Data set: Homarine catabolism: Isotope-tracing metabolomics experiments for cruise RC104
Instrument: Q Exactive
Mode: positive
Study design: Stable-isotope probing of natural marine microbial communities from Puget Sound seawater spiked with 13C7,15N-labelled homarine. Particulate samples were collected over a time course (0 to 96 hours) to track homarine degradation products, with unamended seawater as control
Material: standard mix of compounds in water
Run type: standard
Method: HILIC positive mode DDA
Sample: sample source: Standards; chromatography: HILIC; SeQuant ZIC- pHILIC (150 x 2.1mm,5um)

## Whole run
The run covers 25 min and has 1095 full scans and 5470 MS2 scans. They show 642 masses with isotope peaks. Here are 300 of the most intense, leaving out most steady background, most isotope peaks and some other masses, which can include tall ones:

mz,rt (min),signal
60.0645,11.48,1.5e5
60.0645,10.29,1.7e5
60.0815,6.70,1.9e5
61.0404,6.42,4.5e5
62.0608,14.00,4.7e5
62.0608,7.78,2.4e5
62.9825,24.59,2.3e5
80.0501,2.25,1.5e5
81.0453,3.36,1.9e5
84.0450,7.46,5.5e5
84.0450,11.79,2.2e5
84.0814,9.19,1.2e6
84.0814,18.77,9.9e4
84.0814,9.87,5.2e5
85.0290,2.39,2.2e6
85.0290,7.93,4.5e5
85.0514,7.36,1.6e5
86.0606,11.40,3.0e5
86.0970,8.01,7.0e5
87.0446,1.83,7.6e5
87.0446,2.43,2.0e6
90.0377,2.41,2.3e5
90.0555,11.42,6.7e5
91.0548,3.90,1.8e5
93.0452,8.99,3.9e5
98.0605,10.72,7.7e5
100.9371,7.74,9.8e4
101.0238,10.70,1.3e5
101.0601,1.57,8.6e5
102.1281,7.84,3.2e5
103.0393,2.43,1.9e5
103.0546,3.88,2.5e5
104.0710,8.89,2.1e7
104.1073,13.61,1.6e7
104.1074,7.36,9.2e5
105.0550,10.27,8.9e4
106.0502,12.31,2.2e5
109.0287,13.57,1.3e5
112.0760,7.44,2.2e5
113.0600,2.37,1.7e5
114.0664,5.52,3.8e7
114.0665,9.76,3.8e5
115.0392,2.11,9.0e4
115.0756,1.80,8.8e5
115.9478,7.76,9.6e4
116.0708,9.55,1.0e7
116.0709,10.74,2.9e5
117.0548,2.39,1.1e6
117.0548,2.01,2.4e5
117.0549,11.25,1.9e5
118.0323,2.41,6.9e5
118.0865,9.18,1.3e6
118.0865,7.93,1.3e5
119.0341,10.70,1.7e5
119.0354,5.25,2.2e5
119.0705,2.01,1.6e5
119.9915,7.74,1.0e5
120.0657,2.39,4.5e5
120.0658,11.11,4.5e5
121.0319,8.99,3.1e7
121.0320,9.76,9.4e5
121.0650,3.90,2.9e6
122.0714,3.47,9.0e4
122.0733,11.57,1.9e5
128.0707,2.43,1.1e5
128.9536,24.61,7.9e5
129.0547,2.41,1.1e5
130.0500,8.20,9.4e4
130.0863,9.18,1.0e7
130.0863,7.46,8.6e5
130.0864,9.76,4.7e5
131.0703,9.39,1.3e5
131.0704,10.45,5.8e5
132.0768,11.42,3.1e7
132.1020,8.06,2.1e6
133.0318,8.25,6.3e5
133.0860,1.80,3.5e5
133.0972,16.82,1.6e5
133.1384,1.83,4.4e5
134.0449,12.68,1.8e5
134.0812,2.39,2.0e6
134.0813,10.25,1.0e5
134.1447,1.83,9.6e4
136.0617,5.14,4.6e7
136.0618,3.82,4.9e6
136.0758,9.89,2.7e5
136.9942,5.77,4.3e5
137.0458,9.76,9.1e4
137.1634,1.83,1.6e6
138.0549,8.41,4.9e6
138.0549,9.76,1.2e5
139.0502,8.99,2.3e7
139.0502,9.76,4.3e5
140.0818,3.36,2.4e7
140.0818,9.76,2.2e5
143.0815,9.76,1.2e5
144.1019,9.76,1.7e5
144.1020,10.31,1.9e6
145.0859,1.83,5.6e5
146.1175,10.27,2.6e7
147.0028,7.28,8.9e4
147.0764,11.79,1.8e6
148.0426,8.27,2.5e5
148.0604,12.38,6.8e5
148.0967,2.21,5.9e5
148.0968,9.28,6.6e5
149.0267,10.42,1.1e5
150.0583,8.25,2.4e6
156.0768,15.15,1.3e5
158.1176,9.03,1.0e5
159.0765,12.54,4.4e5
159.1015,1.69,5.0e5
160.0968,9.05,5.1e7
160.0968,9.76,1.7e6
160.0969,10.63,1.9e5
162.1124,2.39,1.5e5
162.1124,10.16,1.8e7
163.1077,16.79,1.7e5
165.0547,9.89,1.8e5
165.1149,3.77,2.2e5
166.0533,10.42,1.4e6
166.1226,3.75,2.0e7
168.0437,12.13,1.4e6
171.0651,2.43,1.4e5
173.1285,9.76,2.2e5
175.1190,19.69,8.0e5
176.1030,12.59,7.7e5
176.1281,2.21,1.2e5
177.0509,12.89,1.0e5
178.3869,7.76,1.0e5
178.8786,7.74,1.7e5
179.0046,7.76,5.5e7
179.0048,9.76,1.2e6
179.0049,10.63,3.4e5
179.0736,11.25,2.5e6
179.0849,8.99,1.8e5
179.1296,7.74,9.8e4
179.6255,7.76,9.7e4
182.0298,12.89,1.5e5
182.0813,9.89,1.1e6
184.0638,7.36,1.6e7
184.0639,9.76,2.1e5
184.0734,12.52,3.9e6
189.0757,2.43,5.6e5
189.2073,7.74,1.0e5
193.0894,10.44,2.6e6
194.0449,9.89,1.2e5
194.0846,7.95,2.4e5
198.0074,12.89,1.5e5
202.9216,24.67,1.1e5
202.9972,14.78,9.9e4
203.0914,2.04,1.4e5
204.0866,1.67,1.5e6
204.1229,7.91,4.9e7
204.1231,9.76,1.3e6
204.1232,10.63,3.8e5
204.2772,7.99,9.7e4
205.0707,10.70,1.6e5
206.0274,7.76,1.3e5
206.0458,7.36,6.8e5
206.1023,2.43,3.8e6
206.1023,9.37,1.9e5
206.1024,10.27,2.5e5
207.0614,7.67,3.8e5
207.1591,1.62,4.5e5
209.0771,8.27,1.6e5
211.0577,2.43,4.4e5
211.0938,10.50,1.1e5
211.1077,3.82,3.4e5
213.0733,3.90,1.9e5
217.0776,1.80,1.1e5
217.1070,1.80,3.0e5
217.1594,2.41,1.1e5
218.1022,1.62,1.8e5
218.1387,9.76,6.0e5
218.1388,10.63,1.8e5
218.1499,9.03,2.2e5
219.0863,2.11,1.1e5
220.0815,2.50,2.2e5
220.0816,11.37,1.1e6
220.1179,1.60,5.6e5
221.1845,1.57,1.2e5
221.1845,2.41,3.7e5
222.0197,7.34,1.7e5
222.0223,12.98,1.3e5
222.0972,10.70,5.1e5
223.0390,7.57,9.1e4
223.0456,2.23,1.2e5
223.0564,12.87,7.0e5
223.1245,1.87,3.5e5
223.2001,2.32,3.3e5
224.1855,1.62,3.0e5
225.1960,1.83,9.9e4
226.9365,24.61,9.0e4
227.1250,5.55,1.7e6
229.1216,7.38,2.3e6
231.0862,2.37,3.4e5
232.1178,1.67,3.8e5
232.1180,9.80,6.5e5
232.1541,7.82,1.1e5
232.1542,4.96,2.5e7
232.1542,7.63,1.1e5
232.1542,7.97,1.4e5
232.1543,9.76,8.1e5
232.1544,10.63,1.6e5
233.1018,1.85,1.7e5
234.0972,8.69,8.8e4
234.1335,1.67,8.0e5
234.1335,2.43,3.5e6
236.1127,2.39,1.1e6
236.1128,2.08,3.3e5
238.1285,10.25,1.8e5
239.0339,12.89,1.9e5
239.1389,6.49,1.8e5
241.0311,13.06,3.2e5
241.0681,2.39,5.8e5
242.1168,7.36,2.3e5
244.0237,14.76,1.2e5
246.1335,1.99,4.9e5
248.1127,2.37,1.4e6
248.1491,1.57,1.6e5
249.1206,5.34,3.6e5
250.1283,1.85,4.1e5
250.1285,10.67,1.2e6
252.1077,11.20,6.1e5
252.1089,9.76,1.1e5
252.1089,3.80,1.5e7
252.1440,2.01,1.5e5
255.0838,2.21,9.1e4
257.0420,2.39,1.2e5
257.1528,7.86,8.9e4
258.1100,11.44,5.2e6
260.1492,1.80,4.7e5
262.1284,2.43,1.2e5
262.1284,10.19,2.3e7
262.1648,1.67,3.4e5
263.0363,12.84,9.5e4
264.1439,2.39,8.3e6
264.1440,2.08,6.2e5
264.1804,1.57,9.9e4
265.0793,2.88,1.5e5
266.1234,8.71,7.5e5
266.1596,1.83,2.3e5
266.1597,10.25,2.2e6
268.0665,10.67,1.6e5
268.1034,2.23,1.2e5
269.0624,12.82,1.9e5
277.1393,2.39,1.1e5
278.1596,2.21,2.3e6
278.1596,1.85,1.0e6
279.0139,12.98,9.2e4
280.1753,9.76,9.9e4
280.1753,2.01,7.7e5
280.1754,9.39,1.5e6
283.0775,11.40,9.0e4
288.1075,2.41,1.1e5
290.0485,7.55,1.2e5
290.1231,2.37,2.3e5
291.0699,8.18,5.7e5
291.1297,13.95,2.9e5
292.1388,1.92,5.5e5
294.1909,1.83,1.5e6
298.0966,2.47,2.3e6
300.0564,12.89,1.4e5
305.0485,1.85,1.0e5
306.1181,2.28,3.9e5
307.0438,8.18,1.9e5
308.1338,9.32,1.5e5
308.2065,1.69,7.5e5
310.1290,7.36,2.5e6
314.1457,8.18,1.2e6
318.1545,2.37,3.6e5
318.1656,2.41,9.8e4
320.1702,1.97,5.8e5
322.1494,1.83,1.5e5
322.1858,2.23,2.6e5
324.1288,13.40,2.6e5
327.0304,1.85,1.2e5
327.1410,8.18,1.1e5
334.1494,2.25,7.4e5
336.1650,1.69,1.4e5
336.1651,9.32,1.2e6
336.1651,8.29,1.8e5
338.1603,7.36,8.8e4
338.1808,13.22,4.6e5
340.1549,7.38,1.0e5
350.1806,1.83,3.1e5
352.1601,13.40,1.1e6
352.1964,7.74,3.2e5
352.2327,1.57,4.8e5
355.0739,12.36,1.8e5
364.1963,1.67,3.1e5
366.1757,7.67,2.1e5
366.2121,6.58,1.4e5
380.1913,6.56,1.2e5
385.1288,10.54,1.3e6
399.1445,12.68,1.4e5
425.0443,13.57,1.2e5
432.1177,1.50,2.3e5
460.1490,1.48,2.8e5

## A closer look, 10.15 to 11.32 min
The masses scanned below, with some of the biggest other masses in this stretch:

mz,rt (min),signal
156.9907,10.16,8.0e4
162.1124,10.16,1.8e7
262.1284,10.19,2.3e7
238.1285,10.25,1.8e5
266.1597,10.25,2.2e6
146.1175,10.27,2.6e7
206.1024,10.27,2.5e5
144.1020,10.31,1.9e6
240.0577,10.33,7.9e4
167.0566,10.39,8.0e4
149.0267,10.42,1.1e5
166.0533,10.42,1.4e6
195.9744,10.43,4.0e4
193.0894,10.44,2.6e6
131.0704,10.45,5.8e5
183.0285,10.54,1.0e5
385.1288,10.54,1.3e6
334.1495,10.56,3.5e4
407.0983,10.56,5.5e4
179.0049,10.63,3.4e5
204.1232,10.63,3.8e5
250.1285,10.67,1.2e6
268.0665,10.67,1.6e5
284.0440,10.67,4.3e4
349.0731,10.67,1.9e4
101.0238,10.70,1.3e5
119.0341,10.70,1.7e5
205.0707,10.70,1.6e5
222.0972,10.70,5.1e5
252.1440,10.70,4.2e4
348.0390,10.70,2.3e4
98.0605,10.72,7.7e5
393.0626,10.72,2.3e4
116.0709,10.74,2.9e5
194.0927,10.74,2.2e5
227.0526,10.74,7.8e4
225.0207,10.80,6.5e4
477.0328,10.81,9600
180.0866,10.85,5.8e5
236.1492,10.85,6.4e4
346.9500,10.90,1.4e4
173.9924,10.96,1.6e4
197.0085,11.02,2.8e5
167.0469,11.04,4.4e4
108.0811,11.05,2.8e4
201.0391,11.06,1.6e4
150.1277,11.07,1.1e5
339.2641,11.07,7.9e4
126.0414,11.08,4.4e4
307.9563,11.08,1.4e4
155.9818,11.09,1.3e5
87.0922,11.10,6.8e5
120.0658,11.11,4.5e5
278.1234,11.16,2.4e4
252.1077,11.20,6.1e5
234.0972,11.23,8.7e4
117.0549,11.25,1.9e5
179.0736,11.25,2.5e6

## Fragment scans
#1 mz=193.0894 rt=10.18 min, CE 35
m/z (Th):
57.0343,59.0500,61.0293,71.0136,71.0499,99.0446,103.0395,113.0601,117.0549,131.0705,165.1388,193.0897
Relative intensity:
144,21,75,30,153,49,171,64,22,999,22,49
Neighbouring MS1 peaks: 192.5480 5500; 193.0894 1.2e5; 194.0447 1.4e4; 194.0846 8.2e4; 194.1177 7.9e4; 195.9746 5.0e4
Ion C8H17O3S+, likely [M]+ of C8H17O3S; structure open. Confidence 0.87.
Possible structures for C8H17O3S [M]+ (probability):
- COC(=O)CC(O)CC[S+](C)C (in silico) 19%
- other 81%
Peak formulas, by exact mass:
- 57.0343 C3H5O+
- 61.0293 C2H5O2+
- 71.0499 C4H7O+
- 99.0446 C5H7O2+
- 103.0395 C4H7O3+
- 113.0601 C6H9O2+
- 131.0705 C6H11O3+
- 193.0897 precursor

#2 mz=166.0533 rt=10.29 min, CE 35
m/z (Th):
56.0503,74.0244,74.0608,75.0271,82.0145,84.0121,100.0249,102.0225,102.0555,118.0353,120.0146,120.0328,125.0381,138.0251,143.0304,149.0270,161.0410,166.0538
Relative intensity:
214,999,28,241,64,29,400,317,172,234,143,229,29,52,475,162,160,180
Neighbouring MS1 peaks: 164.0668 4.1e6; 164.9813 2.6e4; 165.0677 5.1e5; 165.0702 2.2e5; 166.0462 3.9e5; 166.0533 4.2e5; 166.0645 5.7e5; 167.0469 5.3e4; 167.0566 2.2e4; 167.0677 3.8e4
Ion formula C5H12NO3S+; adduct and structure open. Another ion of the same compound would help confirm this. The spectrum may be mixed.

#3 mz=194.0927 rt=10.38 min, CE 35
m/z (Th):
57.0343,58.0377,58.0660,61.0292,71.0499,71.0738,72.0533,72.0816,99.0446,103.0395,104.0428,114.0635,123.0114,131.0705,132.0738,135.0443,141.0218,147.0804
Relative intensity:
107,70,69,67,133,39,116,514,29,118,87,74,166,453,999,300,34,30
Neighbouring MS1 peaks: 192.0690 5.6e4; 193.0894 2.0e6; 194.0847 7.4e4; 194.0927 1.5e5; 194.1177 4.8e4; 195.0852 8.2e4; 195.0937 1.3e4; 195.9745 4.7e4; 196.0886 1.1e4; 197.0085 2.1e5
Ion formula C8H17O3S+; adduct and structure open. The selected precursor is its M+1 isotope peak.

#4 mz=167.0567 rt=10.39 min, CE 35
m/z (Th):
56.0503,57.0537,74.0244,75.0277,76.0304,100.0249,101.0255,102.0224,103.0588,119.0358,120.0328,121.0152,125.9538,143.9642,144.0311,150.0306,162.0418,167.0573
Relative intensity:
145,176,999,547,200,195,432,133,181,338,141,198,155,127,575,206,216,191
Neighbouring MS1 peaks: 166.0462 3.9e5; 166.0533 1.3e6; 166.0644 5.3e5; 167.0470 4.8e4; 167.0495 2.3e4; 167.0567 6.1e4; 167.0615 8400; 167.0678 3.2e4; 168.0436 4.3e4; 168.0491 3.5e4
Ion formula C5H12NO3S+; adduct and structure open. The selected precursor is its M+1 isotope peak. The spectrum may be mixed.

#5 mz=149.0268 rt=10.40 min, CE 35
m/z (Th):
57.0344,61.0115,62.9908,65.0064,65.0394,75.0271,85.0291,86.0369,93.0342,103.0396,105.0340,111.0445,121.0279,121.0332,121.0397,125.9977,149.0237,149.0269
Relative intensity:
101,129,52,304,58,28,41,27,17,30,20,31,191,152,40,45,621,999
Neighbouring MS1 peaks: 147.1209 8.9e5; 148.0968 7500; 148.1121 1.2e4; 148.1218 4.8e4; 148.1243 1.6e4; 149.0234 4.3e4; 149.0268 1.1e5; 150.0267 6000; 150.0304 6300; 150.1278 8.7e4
Ion formula C5H9O3S+; adduct and structure open. Confidence 0.99.
Peak formulas, by exact mass:
- 57.0344 C3H5O+
- 61.0115 C2H5S+
- 62.9908 CH3OS+
- 65.0064 CH5OS+
- 65.0394 C5H5+
- 75.0271 C3H7S+
- 85.0291 C4H5O2+
- 103.0396 C4H7O3+
- 121.0332 C4H9O2S+
- 149.0269 precursor

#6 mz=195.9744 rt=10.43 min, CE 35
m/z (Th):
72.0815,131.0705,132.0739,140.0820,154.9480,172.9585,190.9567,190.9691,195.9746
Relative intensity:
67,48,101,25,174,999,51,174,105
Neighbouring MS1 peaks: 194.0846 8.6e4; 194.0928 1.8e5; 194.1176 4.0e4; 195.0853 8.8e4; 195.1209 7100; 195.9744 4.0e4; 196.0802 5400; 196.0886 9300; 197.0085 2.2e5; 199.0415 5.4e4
Likely inorganic or metal-containing ion. Confidence 0.80.

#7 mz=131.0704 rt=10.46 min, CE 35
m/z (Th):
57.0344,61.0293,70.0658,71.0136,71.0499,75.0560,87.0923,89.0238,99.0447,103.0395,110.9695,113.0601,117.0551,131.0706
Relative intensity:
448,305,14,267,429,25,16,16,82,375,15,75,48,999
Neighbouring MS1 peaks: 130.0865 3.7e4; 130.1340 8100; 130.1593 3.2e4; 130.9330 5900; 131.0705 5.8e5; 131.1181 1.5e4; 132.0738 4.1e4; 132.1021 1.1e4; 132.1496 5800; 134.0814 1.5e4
This mass peaks at the same time as that of scan 1, whose fragments include this mass, so it may be a piece broken off in the ion source. Without that clue: Ion formula C6H11O3+; adduct and structure open. Confidence 1.00.
Peak formulas, by exact mass:
- 57.0344 C3H5O+
- 61.0293 C2H5O2+
- 71.0136 C3H3O2+
- 71.0499 C4H7O+
- 99.0447 C5H7O2+
- 103.0395 C4H7O3+
- 113.0601 C6H9O2+
- 117.0551 C5H9O3+
- 131.0706 precursor

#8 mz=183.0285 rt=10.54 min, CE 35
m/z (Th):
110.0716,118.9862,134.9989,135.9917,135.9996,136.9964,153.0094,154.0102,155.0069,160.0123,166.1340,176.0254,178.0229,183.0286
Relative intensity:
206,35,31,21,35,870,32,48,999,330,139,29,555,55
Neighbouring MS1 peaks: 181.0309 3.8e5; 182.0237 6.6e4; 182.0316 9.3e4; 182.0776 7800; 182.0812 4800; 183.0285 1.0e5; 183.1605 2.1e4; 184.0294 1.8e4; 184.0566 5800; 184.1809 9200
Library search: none. No confident formula.

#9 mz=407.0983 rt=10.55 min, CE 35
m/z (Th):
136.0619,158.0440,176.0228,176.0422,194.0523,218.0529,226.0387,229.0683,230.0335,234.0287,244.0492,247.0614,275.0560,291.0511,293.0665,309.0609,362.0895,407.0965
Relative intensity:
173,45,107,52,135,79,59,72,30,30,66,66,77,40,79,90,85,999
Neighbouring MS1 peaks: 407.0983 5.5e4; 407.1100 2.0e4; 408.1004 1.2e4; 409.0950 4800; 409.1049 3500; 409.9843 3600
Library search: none. No confident formula. Losses from the precursor: C5H8O4 to 275.0560. Small ions: 136.0619 C5H6N5+.

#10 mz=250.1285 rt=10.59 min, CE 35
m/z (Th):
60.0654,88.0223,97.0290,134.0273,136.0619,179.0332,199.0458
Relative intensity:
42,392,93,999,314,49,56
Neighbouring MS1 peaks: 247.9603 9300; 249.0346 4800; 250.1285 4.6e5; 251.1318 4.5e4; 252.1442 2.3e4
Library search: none. No confident formula. Small ions: 136.0619 C5H6N5+.

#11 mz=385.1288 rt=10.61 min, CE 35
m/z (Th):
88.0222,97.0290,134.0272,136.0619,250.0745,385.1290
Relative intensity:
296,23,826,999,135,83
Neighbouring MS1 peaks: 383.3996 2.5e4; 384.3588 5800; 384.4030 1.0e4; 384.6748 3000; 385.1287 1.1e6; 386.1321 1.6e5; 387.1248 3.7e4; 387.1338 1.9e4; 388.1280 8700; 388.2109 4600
S-adenosylhomocysteine, C14H20N6O5S, [M+H]+, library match (level 2). SMILES Nc1ncnc2c1ncn2C1OC(CSCCC(N)C(=O)O)C(O)C1O. Belongs to Nucleosides, nucleotides, and analogues / 5-deoxyribonucleosides.
Peak formulas, by exact mass:
- 88.0222 C3H6NS+
- 97.0290 C5H5O2+
- 134.0272 C4H8NO2S+
- 136.0619 C5H6N5+ protonated adenine
- 250.0745 C9H16NO5S+
- 385.1290 precursor

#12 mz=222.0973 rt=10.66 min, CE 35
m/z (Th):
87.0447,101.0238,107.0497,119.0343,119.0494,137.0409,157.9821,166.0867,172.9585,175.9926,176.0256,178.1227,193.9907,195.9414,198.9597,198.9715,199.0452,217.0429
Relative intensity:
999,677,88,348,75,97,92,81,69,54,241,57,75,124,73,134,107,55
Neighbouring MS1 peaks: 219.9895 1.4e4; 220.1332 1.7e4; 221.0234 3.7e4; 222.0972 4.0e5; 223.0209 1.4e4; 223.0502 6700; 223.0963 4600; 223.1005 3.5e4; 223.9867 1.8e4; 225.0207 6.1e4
Ion C8H16NO6+, likely [M+NH4]+ of C8H12O6; structure open. Confidence 0.98.
Possible structures for C8H12O6 [M+NH4]+ (probability):
- CC(CC(=O)O)OC(=O)CCC(=O)O (in silico) 14%
- 4-(1-acetyloxyethoxy)-4-oxobutanoic acid, CC(=O)OC(C)OC(=O)CCC(=O)O 4%
- other 82%
Peak formulas, by exact mass:
- 87.0447 C4H7O2+
- 101.0238 C4H5O3+
- 107.0497 C7H7O+
- 119.0343 C4H7O4+

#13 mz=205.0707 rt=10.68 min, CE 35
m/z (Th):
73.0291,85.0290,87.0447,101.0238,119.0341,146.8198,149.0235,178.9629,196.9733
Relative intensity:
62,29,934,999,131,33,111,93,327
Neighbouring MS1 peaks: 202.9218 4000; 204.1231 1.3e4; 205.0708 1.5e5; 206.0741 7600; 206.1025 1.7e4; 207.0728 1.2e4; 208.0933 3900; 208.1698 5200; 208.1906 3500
Elutes with scan 12, and together they fit one molecule, C8H12O6, as [M+NH4]+ there and [M+H]+ here. So this ion is probably C8H13O6+.
Peak formulas, by exact mass:
- 73.0291 C3H5O2+
- 87.0447 C4H7O2+
- 101.0238 C4H5O3+
- 119.0341 C4H7O4+

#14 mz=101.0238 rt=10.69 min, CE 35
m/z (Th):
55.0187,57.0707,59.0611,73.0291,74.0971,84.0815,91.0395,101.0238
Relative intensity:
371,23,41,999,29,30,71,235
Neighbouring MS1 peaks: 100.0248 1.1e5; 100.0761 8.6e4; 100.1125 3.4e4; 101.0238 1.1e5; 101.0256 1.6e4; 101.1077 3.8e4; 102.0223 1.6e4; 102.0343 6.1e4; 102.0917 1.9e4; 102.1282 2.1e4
Appears at about the same time as scan 12, which has this ion among its fragments, so it may be a piece formed before the scan. Going by this scan only: Ion formula C4H5O3+; adduct and structure open. Confidence 1.00.
Peak formulas, by exact mass:
- 55.0187 C3H3O+
- 73.0291 C3H5O2+
- 101.0238 precursor

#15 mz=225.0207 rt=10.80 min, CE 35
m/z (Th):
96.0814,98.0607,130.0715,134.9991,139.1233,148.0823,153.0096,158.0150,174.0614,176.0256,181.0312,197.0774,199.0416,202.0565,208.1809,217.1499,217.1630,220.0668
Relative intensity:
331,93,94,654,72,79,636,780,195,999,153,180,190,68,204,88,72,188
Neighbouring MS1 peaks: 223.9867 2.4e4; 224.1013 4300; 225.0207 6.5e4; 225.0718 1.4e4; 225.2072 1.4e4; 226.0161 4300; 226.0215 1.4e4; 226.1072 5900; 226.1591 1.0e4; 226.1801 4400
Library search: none. No confident formula. Losses from the precursor: CO2 to 181.0312.

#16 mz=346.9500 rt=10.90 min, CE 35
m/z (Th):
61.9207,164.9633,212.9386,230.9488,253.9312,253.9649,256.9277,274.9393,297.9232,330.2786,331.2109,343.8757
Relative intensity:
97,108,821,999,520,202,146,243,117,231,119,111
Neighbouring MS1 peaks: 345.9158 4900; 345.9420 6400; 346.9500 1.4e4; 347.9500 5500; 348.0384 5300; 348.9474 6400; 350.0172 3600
Likely inorganic or metal-containing ion. Confidence 0.80.

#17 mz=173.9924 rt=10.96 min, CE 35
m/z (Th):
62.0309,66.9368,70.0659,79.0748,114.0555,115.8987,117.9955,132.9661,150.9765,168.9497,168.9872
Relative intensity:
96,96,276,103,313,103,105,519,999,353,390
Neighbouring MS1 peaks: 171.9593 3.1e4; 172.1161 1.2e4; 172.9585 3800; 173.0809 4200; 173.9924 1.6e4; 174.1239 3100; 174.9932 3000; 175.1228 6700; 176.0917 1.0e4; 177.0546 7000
Likely inorganic or metal-containing ion. Confidence 0.80.

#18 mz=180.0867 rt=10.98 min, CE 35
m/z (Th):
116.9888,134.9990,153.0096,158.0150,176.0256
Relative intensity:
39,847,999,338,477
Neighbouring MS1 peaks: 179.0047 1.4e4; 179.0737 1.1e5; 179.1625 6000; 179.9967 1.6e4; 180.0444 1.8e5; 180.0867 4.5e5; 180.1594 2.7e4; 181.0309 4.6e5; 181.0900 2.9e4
Best ion formula, uncertain: C6H14NO5+. Some main peaks are unassigned, so the spectrum may be mixed.

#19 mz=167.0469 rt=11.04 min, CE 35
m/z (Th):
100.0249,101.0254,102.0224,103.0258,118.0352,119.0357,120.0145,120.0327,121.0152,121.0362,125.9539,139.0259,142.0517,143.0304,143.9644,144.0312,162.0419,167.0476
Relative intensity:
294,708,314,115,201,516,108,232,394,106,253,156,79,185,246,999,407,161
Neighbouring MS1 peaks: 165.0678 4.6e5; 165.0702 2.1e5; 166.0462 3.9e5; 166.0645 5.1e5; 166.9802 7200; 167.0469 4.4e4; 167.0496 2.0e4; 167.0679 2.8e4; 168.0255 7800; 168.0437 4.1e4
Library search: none. No confident formula. The spectrum may be mixed.

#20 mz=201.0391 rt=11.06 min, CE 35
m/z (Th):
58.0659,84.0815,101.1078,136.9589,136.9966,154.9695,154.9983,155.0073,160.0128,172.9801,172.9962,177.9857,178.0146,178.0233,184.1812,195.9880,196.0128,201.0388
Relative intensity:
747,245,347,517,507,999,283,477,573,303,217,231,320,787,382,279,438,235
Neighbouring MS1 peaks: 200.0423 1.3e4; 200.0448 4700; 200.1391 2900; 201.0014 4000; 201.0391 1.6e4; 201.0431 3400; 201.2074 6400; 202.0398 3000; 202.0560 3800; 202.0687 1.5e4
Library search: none. No confident formula. Losses from the precursor: C2H6O to 154.9983.

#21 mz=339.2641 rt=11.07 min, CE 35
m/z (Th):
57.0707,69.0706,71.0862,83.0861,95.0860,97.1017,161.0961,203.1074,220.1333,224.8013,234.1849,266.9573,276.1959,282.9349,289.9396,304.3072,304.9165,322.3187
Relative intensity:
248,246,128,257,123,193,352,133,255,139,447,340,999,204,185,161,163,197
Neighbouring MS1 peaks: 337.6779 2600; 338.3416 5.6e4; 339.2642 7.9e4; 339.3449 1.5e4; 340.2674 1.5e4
Best ion formula, uncertain: C19H35N2O3+.

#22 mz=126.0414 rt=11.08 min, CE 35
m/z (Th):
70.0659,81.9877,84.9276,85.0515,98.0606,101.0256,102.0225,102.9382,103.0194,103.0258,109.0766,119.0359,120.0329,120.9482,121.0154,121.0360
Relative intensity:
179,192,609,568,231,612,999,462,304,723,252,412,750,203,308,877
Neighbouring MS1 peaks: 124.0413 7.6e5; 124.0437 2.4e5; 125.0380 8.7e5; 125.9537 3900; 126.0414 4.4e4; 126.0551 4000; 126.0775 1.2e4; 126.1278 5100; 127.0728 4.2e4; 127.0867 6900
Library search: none. No confident formula.

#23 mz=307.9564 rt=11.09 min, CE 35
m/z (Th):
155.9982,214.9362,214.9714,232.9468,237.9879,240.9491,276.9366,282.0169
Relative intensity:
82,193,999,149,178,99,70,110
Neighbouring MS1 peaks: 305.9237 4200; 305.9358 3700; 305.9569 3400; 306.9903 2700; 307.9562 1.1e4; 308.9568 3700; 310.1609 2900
Likely inorganic or metal-containing ion. Confidence 0.80.

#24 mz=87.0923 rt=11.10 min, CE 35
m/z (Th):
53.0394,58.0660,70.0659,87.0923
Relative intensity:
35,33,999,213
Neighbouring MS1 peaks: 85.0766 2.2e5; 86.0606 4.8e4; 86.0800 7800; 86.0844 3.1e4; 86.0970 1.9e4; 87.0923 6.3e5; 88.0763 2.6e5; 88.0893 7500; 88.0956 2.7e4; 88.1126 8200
Ion C4H11N2+, likely [M+H]+ of C4H10N2; structure open. Confidence 0.87.
Peak formulas, by exact mass:
- 70.0659 C4H8N+
- 87.0923 precursor

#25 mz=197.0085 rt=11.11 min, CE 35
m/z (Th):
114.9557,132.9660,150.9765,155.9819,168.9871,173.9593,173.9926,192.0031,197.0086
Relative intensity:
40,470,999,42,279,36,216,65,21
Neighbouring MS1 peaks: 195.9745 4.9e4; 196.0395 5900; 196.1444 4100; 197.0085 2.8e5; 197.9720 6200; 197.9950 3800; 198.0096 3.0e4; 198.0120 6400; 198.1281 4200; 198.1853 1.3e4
Likely inorganic or metal-containing ion. Confidence 0.80.

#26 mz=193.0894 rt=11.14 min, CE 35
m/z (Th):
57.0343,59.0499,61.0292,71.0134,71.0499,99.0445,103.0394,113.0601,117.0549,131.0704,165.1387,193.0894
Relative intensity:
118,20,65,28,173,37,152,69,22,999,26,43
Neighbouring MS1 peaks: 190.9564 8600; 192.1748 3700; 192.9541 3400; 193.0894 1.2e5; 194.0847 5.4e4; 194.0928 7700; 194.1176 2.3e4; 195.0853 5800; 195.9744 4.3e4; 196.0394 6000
Ion C8H17O3S+, likely [M]+ of C8H17O3S; structure open. Confidence 0.87.
Possible structures for C8H17O3S [M]+ (probability):
- COC(=O)CC(O)CC[S+](C)C (in silico) 19%
- other 81%
Peak formulas, by exact mass:
- 57.0343 C3H5O+
- 61.0292 C2H5O2+
- 71.0499 C4H7O+
- 103.0394 C4H7O3+
- 113.0601 C6H9O2+
- 131.0704 C6H11O3+
- 193.0894 precursor

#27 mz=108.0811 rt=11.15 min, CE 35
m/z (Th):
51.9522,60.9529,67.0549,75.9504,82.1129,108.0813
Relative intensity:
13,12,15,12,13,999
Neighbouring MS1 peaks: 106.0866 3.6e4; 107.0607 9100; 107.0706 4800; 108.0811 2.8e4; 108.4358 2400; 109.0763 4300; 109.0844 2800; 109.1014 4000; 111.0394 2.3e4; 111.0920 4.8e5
Best ion formula, uncertain: C7H10N+. A better scan would help confirm this.

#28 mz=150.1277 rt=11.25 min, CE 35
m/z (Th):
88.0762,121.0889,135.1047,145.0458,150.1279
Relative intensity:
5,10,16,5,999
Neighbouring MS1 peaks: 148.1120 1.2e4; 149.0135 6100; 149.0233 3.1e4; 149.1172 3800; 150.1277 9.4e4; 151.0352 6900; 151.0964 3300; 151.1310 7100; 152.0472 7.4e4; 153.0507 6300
Ion formula C10H16N+; adduct and structure open. Confidence 0.99.
Peak formulas, by exact mass:
- 121.0889 C8H11N+•
- 135.1047 C9H13N+•
- 150.1279 precursor

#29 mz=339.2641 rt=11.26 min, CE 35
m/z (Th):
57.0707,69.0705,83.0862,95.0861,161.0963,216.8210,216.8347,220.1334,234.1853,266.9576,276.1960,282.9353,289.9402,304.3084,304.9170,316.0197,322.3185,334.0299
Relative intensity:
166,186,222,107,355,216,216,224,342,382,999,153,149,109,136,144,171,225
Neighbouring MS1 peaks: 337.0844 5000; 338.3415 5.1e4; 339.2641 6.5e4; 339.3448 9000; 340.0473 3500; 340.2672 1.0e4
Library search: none. No confident formula. Small ions: 161.0963 C11H13O+, 95.0861 C7H11+, 83.0862 C6H11+, 69.0705 C5H9+.

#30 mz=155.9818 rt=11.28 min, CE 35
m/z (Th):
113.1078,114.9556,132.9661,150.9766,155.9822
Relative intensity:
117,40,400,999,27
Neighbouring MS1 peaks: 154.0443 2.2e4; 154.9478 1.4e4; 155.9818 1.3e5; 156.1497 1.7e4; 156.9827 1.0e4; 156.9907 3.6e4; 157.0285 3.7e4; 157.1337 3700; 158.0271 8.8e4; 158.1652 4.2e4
Likely inorganic or metal-containing ion. Confidence 0.80.

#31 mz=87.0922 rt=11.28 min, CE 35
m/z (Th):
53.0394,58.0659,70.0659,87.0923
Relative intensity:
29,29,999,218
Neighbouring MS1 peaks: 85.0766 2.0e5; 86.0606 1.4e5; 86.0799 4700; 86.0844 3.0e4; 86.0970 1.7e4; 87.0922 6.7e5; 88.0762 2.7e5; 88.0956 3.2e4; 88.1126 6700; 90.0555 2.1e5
Ion C4H11N2+, likely [M+H]+ of C4H10N2; structure open. Confidence 0.85.
Possible structures for C4H10N2 [M+H]+ (probability):
- 2-methylprop-1-ene-1,1-diamine, CC(C)=C(N)N 11%
- 1-imino-2-methylpropan-2-amine, CC(C)(N)C=N 4%
- but-3-ene-1,1-diamine, C=CCC(N)N 4%
- 2-(methylideneamino)propan-2-amine, C=NC(C)(C)N 4%
- pyrrolidin-3-amine, NC1CCNC1 3%
- other 74%
Peak formulas, by exact mass:
- 70.0659 C4H8N+
- 87.0923 precursor

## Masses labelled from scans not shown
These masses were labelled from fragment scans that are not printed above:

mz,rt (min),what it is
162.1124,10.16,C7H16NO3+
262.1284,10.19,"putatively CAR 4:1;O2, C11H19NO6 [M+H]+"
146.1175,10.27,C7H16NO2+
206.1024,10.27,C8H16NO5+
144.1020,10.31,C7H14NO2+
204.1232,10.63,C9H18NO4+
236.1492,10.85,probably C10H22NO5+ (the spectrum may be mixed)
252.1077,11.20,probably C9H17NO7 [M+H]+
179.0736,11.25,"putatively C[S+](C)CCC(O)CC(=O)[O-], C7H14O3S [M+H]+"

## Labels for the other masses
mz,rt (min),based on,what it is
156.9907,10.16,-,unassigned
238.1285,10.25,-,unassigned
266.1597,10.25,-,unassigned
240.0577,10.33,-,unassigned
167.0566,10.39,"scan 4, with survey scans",probably an isotope peak of 166.0533
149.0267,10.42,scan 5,C5H9O3S+
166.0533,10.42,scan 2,probably C5H12NO3S+ (the spectrum may be mixed)
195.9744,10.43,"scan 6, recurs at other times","probably an inorganic or metal-containing ion (perhaps background, or a peak's tail)"
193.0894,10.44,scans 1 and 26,probably C8H17O3S [M]+
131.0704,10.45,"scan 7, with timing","C6H11O3+, probably an in-source fragment of the molecule that gives 193.0894 (C8H17O3S)"
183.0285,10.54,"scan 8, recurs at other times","unassigned (perhaps background, or a peak's tail)"
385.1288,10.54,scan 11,"putatively S-adenosylhomocysteine, C14H20N6O5S [M+H]+"
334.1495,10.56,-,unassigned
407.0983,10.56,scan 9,unassigned
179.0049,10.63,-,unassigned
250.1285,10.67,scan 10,unassigned
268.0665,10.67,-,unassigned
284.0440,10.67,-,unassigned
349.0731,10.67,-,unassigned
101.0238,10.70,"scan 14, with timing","C4H5O3+, probably an in-source fragment of the molecule that gives 222.0972 (C8H12O6)"
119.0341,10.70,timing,probably an in-source fragment of the molecule that gives 222.0972 (C8H12O6)
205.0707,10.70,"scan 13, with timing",probably [M+H]+ of the molecule that gives 222.0972 (C8H12O6)
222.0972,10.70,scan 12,probably C8H12O6 [M+NH4]+
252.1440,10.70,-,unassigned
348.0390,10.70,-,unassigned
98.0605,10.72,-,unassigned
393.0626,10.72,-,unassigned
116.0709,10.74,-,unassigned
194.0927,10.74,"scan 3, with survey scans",probably an isotope peak of 193.0894
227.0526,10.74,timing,probably [M+Na]+ of the molecule that gives 222.0972 (C8H12O6)
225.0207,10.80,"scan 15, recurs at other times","unassigned (perhaps background, or a peak's tail)"
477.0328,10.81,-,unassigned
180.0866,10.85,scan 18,tentatively C6H14NO5+ (the spectrum may be mixed)
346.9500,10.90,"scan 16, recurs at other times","probably an inorganic or metal-containing ion (perhaps background, or a peak's tail)"
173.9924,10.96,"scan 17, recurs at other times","probably an inorganic or metal-containing ion (perhaps background, or a peak's tail)"
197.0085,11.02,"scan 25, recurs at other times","probably an inorganic or metal-containing ion (perhaps background, or a peak's tail)"
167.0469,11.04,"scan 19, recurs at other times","unassigned (perhaps background, or a peak's tail)"
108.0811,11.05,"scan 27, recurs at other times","tentatively C7H10N+ (perhaps background, or a peak's tail)"
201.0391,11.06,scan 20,unassigned
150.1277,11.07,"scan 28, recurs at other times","C10H16N+ (perhaps background, or a peak's tail)"
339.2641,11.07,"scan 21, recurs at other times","tentatively C19H35N2O3+ (perhaps background, or a peak's tail)"
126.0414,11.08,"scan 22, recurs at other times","unassigned (perhaps background, or a peak's tail)"
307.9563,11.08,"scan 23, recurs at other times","probably an inorganic or metal-containing ion (perhaps background, or a peak's tail)"
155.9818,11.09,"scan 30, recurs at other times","probably an inorganic or metal-containing ion (perhaps background, or a peak's tail)"
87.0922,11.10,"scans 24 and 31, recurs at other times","probably C4H10N2 [M+H]+ (perhaps background, or a peak's tail)"
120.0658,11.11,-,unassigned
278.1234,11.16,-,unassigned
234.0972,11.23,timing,probably [M+H-H2O]+ of the molecule that gives 252.1077 (C9H17NO7)
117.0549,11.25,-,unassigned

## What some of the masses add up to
- At 10.44 min, 2 masses probably come from one molecule, C8H17O3S: 193.0894 [M]+ and 131.0704 fragment.
- At 10.70 min, 5 masses probably come from one molecule, C8H12O6: 222.0972 [M+NH4]+, 205.0707 [M+H]+, 227.0526 [M+Na]+, 101.0238 fragment and 119.0341 fragment.
- At 11.20 min, 2 masses probably come from one molecule, C9H17NO7: 252.1077 [M+H]+ and 234.0972 [M+H-H2O]+.